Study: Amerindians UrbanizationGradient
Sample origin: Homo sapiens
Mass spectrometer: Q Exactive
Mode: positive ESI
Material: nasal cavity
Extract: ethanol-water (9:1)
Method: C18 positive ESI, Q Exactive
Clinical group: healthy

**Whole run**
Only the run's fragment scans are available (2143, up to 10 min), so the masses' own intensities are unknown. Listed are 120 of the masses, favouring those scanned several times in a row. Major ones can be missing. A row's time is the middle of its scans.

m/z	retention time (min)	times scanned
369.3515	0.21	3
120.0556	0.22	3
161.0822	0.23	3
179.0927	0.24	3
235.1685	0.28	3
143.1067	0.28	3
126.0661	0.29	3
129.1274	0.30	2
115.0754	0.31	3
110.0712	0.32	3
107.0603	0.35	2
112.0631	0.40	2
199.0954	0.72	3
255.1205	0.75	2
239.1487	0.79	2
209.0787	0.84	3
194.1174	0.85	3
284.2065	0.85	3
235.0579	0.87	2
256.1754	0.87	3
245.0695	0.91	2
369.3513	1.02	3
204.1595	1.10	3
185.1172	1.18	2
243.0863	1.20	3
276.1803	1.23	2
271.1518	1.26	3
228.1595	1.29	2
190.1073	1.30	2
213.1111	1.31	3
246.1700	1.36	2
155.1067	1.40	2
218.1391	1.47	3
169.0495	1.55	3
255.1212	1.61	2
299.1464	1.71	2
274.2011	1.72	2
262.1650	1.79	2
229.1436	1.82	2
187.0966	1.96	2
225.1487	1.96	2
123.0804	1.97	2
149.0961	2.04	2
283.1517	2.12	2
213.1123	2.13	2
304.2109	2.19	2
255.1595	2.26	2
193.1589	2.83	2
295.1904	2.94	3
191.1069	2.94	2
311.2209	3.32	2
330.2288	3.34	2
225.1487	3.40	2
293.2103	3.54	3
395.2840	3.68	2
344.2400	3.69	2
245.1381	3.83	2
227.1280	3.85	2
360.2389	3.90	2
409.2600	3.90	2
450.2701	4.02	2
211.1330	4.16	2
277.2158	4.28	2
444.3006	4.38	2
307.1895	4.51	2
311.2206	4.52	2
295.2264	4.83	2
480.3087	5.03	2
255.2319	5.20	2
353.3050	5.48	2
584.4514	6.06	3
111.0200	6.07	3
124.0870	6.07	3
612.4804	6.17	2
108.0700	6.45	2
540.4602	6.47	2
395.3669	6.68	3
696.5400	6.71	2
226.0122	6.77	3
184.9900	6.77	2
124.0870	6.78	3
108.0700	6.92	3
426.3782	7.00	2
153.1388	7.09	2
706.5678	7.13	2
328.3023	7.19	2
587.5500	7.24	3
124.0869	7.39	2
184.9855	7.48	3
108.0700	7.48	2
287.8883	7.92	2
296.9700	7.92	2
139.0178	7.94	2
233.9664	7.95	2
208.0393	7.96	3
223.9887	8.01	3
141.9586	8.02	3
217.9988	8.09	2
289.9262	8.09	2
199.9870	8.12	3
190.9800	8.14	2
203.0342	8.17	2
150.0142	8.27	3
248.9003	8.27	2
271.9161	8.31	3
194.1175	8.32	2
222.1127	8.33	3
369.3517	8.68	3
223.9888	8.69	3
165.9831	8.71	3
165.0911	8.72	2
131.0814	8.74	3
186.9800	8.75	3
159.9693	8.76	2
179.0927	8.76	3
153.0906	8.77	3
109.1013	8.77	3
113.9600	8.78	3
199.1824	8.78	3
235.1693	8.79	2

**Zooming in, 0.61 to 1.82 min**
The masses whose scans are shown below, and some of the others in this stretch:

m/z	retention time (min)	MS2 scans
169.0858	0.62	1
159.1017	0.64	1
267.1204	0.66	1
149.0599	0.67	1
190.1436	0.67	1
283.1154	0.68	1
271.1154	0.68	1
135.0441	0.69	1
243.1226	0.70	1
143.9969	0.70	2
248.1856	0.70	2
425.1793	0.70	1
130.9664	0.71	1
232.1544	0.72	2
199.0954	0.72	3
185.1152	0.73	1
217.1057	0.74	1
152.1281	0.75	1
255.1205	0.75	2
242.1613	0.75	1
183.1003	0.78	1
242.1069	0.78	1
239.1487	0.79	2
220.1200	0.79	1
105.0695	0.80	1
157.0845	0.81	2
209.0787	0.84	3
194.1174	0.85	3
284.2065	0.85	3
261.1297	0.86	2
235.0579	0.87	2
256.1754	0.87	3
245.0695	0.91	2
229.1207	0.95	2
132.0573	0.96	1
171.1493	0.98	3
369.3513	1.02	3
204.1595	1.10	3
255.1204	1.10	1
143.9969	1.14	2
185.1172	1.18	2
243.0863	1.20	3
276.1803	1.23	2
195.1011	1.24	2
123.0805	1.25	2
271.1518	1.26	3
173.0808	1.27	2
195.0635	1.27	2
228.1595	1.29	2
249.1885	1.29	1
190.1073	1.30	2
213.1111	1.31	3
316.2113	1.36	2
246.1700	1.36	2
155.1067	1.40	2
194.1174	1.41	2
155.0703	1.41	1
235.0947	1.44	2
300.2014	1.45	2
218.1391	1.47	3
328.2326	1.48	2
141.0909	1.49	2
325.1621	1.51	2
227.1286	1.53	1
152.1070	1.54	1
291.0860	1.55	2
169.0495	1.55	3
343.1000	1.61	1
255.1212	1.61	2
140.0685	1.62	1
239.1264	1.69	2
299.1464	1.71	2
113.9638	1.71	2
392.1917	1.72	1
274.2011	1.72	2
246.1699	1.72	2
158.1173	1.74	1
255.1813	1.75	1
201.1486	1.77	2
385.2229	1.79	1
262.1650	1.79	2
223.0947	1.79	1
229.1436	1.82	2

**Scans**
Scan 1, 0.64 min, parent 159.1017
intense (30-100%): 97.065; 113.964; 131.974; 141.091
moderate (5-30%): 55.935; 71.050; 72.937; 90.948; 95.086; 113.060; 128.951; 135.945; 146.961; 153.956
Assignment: Likely formula C8H14O3 ([M+H]+, ion C8H15O3+). Some main peaks are unassigned, so the spectrum may be mixed.

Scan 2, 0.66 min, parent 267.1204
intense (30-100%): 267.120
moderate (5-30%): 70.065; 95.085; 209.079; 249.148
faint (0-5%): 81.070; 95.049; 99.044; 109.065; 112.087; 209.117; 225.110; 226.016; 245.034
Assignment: Precursor loses C2H2O to 225.110. By mass alone: 112.087 C5H10N3+, 95.085 C7H11+, 81.070 C6H9+, 70.065 C4H8N+. Possible markers: 70.065 (proline immonium). Formula: undetermined. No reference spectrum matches.

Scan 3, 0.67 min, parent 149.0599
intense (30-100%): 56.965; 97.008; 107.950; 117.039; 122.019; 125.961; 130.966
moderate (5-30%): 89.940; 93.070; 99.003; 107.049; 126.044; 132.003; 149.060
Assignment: Ion formula probably C9H9O2+. Some main peaks are unassigned, so the spectrum may be mixed.

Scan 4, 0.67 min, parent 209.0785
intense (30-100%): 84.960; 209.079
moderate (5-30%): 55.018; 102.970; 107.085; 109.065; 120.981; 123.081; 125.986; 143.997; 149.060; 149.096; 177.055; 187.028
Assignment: The ion is C9H14NaO4+. Another ion of the same compound would help confirm this. Some main peaks are unassigned, so the spectrum may be mixed.

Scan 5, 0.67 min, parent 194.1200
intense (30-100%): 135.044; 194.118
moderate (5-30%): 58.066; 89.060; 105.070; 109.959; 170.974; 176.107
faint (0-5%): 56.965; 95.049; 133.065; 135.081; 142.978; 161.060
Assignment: By mass alone: 89.060 C4H9O2+, 58.066 C3H8N+. Possible markers: 89.060 (polyethylene glycol unit). Formula: undetermined. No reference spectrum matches.

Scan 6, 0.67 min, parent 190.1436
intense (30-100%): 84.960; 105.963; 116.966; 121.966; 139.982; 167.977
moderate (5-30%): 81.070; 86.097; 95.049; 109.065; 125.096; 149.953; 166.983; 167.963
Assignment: The ion is C9H20NO3+. This scan alone may not settle the call. Some main peaks are unassigned, so the spectrum may be mixed.

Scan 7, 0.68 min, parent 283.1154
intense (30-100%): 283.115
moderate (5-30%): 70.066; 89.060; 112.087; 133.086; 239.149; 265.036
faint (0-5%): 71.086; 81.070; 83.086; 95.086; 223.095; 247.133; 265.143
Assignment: Precursor loses C2H4O2 to 223.095. Formula candidates: C10H15N6O4+ 0.69. The first would be C10H14N6O4 as [M+H]+. If C10H15N6O4+: fragment formulas: 112.087 C5H10N3+, 89.060 C4H9O2+, 83.086 C6H11+, 81.070 C6H9+, 71.086 C5H11+, 70.066 C4H8N+. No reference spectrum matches.

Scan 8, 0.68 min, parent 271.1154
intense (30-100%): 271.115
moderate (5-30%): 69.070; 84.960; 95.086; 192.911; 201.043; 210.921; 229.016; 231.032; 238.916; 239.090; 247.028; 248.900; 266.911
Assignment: The ion is C11H20NaO6+. This scan alone may not settle the call.

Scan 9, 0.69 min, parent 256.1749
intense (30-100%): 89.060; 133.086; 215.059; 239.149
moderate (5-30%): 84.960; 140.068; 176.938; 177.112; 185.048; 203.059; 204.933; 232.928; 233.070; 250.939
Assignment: [M+NH4]+ of C10H22O6; best candidate, uncertain: pentaethylene glycol, OCCOCCOCCOCCOCCO. (p = 0.53).
Assigned peaks: 239.149 C10H23O6+ loss of NH3; 177.112 C8H17O4+; 89.060 C4H9O2+
Possible structures for C10H22O6 [M+NH4]+ (probability): 53% pentaethylene glycol, OCCOCCOCCOCCOCCO; 47% other

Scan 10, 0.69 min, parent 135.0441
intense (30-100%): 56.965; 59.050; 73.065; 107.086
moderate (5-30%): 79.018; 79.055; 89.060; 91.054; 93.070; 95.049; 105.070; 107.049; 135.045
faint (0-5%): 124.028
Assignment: The ion is C8H7O2+. Some main peaks are unassigned, so the spectrum may be mixed.

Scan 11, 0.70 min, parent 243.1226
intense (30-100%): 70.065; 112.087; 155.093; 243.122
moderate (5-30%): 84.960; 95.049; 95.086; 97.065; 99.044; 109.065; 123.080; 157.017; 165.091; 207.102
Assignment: Precursor loses 2 H2O to 207.102, C6H10O4 to 97.065. By mass alone: 95.086 C7H11+, 70.065 C4H8N+. Possible markers: 70.065 (proline immonium). Formula: undetermined. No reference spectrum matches.

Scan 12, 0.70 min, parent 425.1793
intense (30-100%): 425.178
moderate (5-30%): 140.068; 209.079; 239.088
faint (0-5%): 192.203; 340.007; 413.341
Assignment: Likely formula C19H30O9 ([M+Na]+, ion C19H30NaO9+). Another ion of the same compound would help confirm this. (p = 0.87).
Assigned peaks: 425.178 precursor; 239.088 C10H16NaO5+; 209.079 C9H14NaO4+

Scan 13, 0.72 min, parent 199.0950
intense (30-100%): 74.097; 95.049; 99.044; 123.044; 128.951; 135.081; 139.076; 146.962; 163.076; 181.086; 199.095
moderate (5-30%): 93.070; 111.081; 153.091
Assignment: By mass alone: 93.070 C7H9+. Formula: undetermined. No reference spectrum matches.

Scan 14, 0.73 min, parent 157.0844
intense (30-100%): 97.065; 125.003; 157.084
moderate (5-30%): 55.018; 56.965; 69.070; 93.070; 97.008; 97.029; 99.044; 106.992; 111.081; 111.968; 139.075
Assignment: Ion formula probably C6H14NaO3+. This scan alone may not settle the call.

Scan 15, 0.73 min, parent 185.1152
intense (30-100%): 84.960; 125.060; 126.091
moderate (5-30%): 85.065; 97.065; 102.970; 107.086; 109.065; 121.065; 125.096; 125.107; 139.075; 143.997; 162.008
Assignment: Formula: undetermined. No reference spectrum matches.

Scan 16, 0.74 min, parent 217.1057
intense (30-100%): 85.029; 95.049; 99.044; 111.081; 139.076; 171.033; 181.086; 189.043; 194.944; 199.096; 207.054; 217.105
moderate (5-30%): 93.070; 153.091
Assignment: Precursor loses H2O to 199.096. By mass alone: 93.070 C7H9+, 85.029 C4H5O2+. Formula: undetermined. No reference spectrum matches.

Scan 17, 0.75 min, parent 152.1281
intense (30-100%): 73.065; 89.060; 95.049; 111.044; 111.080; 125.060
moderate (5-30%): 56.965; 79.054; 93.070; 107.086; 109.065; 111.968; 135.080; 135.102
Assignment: The ion is C6H18NO3+. Some main peaks are unassigned, so the spectrum may be mixed.

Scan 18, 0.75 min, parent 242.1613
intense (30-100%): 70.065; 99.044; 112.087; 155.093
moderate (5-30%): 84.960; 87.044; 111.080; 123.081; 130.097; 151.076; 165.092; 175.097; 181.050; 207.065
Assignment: Ion formula probably C9H24NO6+. This scan alone may not settle the call.

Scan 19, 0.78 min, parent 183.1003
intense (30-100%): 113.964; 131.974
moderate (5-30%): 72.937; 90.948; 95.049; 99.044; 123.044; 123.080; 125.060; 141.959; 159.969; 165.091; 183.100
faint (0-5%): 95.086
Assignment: Reads as inorganic or metal-containing ion. This scan alone may not settle the call. (p = 0.71)

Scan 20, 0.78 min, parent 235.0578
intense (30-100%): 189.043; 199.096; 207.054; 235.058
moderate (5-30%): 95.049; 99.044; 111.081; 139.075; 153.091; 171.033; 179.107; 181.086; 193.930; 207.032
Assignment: Ion formula probably C10H12NaO5+. This scan alone may not settle the call. Some main peaks are unassigned, so the spectrum may be mixed.

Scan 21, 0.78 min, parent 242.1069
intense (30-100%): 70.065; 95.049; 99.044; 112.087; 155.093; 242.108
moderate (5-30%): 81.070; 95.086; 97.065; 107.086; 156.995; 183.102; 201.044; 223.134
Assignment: By mass alone: 155.093 C6H11N4O+, 112.087 C5H10N3+, 107.086 C8H11+, 95.086 C7H11+, 81.070 C6H9+, 70.065 C4H8N+. Possible markers: 70.065 (proline immonium). Formula candidates: C9H16N5OS+ 0.10. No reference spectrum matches.

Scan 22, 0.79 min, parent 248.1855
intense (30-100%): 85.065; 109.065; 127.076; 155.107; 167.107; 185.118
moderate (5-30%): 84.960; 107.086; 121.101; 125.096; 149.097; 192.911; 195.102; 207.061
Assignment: Likely formula C12H22O4 ([M+NH4]+, ion C12H26NO4+). (p = 0.88).
Assigned peaks: 185.118 C10H17O3+; 167.107 C10H15O2+; 155.107 C9H15O2+; 149.097 C10H13O+; 127.076 C7H11O2+; 109.065 C7H9O+; 107.086 C8H11+; 85.065 C5H9O+

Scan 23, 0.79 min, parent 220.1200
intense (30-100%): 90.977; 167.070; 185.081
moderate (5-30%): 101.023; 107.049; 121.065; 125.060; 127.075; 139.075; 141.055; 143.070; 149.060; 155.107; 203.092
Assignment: By mass alone: 101.023 C4H5O3+. Formula: undetermined. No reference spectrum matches.

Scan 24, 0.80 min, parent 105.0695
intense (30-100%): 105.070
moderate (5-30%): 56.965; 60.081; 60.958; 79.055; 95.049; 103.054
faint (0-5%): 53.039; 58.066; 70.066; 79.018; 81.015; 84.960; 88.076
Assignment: The ion is C8H9+.

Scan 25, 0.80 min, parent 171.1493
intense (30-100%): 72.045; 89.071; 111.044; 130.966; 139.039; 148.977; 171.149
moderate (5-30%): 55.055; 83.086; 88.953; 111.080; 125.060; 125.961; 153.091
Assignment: The ion is C9H19N2O+.

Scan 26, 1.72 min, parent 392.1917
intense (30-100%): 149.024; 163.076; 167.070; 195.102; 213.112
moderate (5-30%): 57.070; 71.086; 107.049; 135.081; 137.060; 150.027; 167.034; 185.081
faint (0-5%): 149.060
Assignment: [M+NH4]+ of C17H26O9; a weak lead is Dihydrosyringin, COc1cc(CCCO)cc(OC)c1OC1OC(CO)C(O)C(O)C1O or something close to it. (p = 0.62).
Assigned peaks: 213.112 C11H17O4+; 195.102 C11H15O3+; 185.081 C9H13O4+; 167.070 C9H11O3+; 167.034 C8H7O4+; 163.076 C10H11O2+; 149.060 C9H9O2+; 149.024 C8H5O3+; 137.060 C8H9O2+; 135.081 C9H11O+; 107.049 C7H7O+; 71.086 C5H11+; 57.070 C4H9+

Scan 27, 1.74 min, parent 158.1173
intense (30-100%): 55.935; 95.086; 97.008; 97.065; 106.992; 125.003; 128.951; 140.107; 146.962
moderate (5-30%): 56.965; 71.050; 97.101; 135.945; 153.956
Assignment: The ion is C8H16NO2+. Some main peaks are unassigned, so the spectrum may be mixed.

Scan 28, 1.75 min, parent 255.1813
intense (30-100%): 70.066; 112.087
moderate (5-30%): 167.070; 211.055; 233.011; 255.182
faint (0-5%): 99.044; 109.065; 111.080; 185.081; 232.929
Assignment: By mass alone: 70.066 C4H8N+. Possible markers: 70.066 (proline immonium). Formula candidates: C12H23N4O2+ 0.17. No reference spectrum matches.

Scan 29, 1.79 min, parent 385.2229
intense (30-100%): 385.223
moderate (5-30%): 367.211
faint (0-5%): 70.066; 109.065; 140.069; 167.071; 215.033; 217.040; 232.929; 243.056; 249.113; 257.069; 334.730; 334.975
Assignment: Precursor loses H2O to 367.211. By mass alone: 70.066 C4H8N+. Possible markers: 70.066 (proline immonium). Formula: undetermined. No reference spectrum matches.

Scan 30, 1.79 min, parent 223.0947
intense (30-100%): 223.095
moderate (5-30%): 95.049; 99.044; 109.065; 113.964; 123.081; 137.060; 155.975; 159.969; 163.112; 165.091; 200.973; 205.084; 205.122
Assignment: Likely formula C10H16O4 ([M+Na]+, ion C10H16NaO4+). (p = 0.73).
Assigned peaks: 223.095 precursor; 205.084 C10H14NaO3+ loss of H2O; 165.091 C10H13O2+; 137.060 C8H9O2+; 109.065 C7H9O+; 99.044 C5H7O2+; 95.049 C6H7O+

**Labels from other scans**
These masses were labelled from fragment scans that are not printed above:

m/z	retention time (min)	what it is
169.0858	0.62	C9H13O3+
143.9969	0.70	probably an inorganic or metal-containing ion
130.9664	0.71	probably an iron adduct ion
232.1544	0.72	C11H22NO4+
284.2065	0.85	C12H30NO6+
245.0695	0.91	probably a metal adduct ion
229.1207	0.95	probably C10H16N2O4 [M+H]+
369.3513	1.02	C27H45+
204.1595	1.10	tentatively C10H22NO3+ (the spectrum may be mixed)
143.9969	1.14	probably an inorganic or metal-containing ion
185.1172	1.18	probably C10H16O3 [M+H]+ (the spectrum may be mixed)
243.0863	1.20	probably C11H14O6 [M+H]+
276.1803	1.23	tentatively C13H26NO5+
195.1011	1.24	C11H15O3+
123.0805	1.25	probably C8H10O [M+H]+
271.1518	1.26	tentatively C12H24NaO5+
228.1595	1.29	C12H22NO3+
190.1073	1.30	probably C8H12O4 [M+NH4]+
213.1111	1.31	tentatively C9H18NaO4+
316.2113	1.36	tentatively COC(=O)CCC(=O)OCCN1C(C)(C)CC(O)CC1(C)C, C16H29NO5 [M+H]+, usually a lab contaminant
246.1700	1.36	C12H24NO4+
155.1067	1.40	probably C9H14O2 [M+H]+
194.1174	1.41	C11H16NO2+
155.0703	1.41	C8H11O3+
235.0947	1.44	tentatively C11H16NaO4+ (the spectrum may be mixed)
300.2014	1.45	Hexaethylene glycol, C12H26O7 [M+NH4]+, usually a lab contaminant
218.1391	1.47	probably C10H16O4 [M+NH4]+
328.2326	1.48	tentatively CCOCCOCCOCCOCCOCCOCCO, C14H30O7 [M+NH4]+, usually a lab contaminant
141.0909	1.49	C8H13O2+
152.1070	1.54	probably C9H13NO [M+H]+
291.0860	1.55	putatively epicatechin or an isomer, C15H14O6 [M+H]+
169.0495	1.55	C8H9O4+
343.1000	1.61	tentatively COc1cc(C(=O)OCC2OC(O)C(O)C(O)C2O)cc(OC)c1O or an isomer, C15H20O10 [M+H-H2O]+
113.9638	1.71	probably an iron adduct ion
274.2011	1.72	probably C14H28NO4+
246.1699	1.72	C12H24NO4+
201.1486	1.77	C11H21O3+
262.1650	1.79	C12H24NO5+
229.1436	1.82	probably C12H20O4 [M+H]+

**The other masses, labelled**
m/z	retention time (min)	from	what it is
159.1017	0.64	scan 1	probably C8H14O3 [M+H]+ (the spectrum may be mixed)
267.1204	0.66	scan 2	unlabelled
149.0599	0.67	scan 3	tentatively C9H9O2+ (the spectrum may be mixed)
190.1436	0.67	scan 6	probably C9H20NO3+ (the spectrum may be mixed)
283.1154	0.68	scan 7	unlabelled
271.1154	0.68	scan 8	probably C11H20NaO6+
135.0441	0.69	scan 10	probably C8H7O2+ (the spectrum may be mixed)
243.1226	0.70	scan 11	unlabelled
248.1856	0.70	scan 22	probably C12H22O4 [M+NH4]+
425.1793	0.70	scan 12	probably C19H30O9 [M+Na]+
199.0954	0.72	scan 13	unlabelled
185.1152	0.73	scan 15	unlabelled
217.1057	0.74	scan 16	unlabelled
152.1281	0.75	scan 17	probably C6H18NO3+ (the spectrum may be mixed)
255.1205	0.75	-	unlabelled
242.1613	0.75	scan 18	tentatively C9H24NO6+
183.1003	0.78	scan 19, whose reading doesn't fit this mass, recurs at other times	unlabelled (perhaps background, or a peak's tail)
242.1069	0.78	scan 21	unlabelled
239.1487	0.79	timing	probably [M+H]+ of the molecule that gives 256.1754 (tentatively pentaethylene glycol), usually a lab contaminant
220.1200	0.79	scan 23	unlabelled
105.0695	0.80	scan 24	probably C8H9+
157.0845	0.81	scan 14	tentatively C6H14NaO3+
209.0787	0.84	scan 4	probably C9H14NaO4+ (the spectrum may be mixed)
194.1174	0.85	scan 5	unlabelled
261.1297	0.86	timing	probably [M+Na]+ of the molecule that gives 256.1754 (tentatively pentaethylene glycol), usually a lab contaminant
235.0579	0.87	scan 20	tentatively C10H12NaO5+ (the spectrum may be mixed)
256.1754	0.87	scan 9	tentatively pentaethylene glycol, C10H22O6 [M+NH4]+, usually a lab contaminant
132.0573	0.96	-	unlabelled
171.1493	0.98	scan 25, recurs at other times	probably C9H19N2O+ (perhaps background, or a peak's tail)
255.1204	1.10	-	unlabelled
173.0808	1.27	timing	probably [M+H]+ of the molecule that gives 190.1073 (C8H12O4)
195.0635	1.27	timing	probably [M+Na]+ of the molecule that gives 190.1073 (C8H12O4)
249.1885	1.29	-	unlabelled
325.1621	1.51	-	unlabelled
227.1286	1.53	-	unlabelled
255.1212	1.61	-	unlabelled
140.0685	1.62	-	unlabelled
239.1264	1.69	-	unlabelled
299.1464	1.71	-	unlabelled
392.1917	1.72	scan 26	tentatively Dihydrosyringin or an isomer, C17H26O9 [M+NH4]+
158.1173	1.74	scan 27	probably C8H16NO2+ (the spectrum may be mixed)
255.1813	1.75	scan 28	unlabelled
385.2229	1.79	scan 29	unlabelled
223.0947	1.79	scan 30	probably C10H16O4 [M+Na]+

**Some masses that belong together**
- At 0.87 min, 3 masses probably come from one molecule, tentatively pentaethylene glycol (C10H22O6), usually a lab contaminant: 256.1754 [M+NH4]+, 239.1487 [M+H]+ and 261.1297 [M+Na]+.
- At 1.30 min, 3 masses probably come from one molecule, C8H12O4: 190.1073 [M+NH4]+, 173.0808 [M+H]+ and 195.0635 [M+Na]+.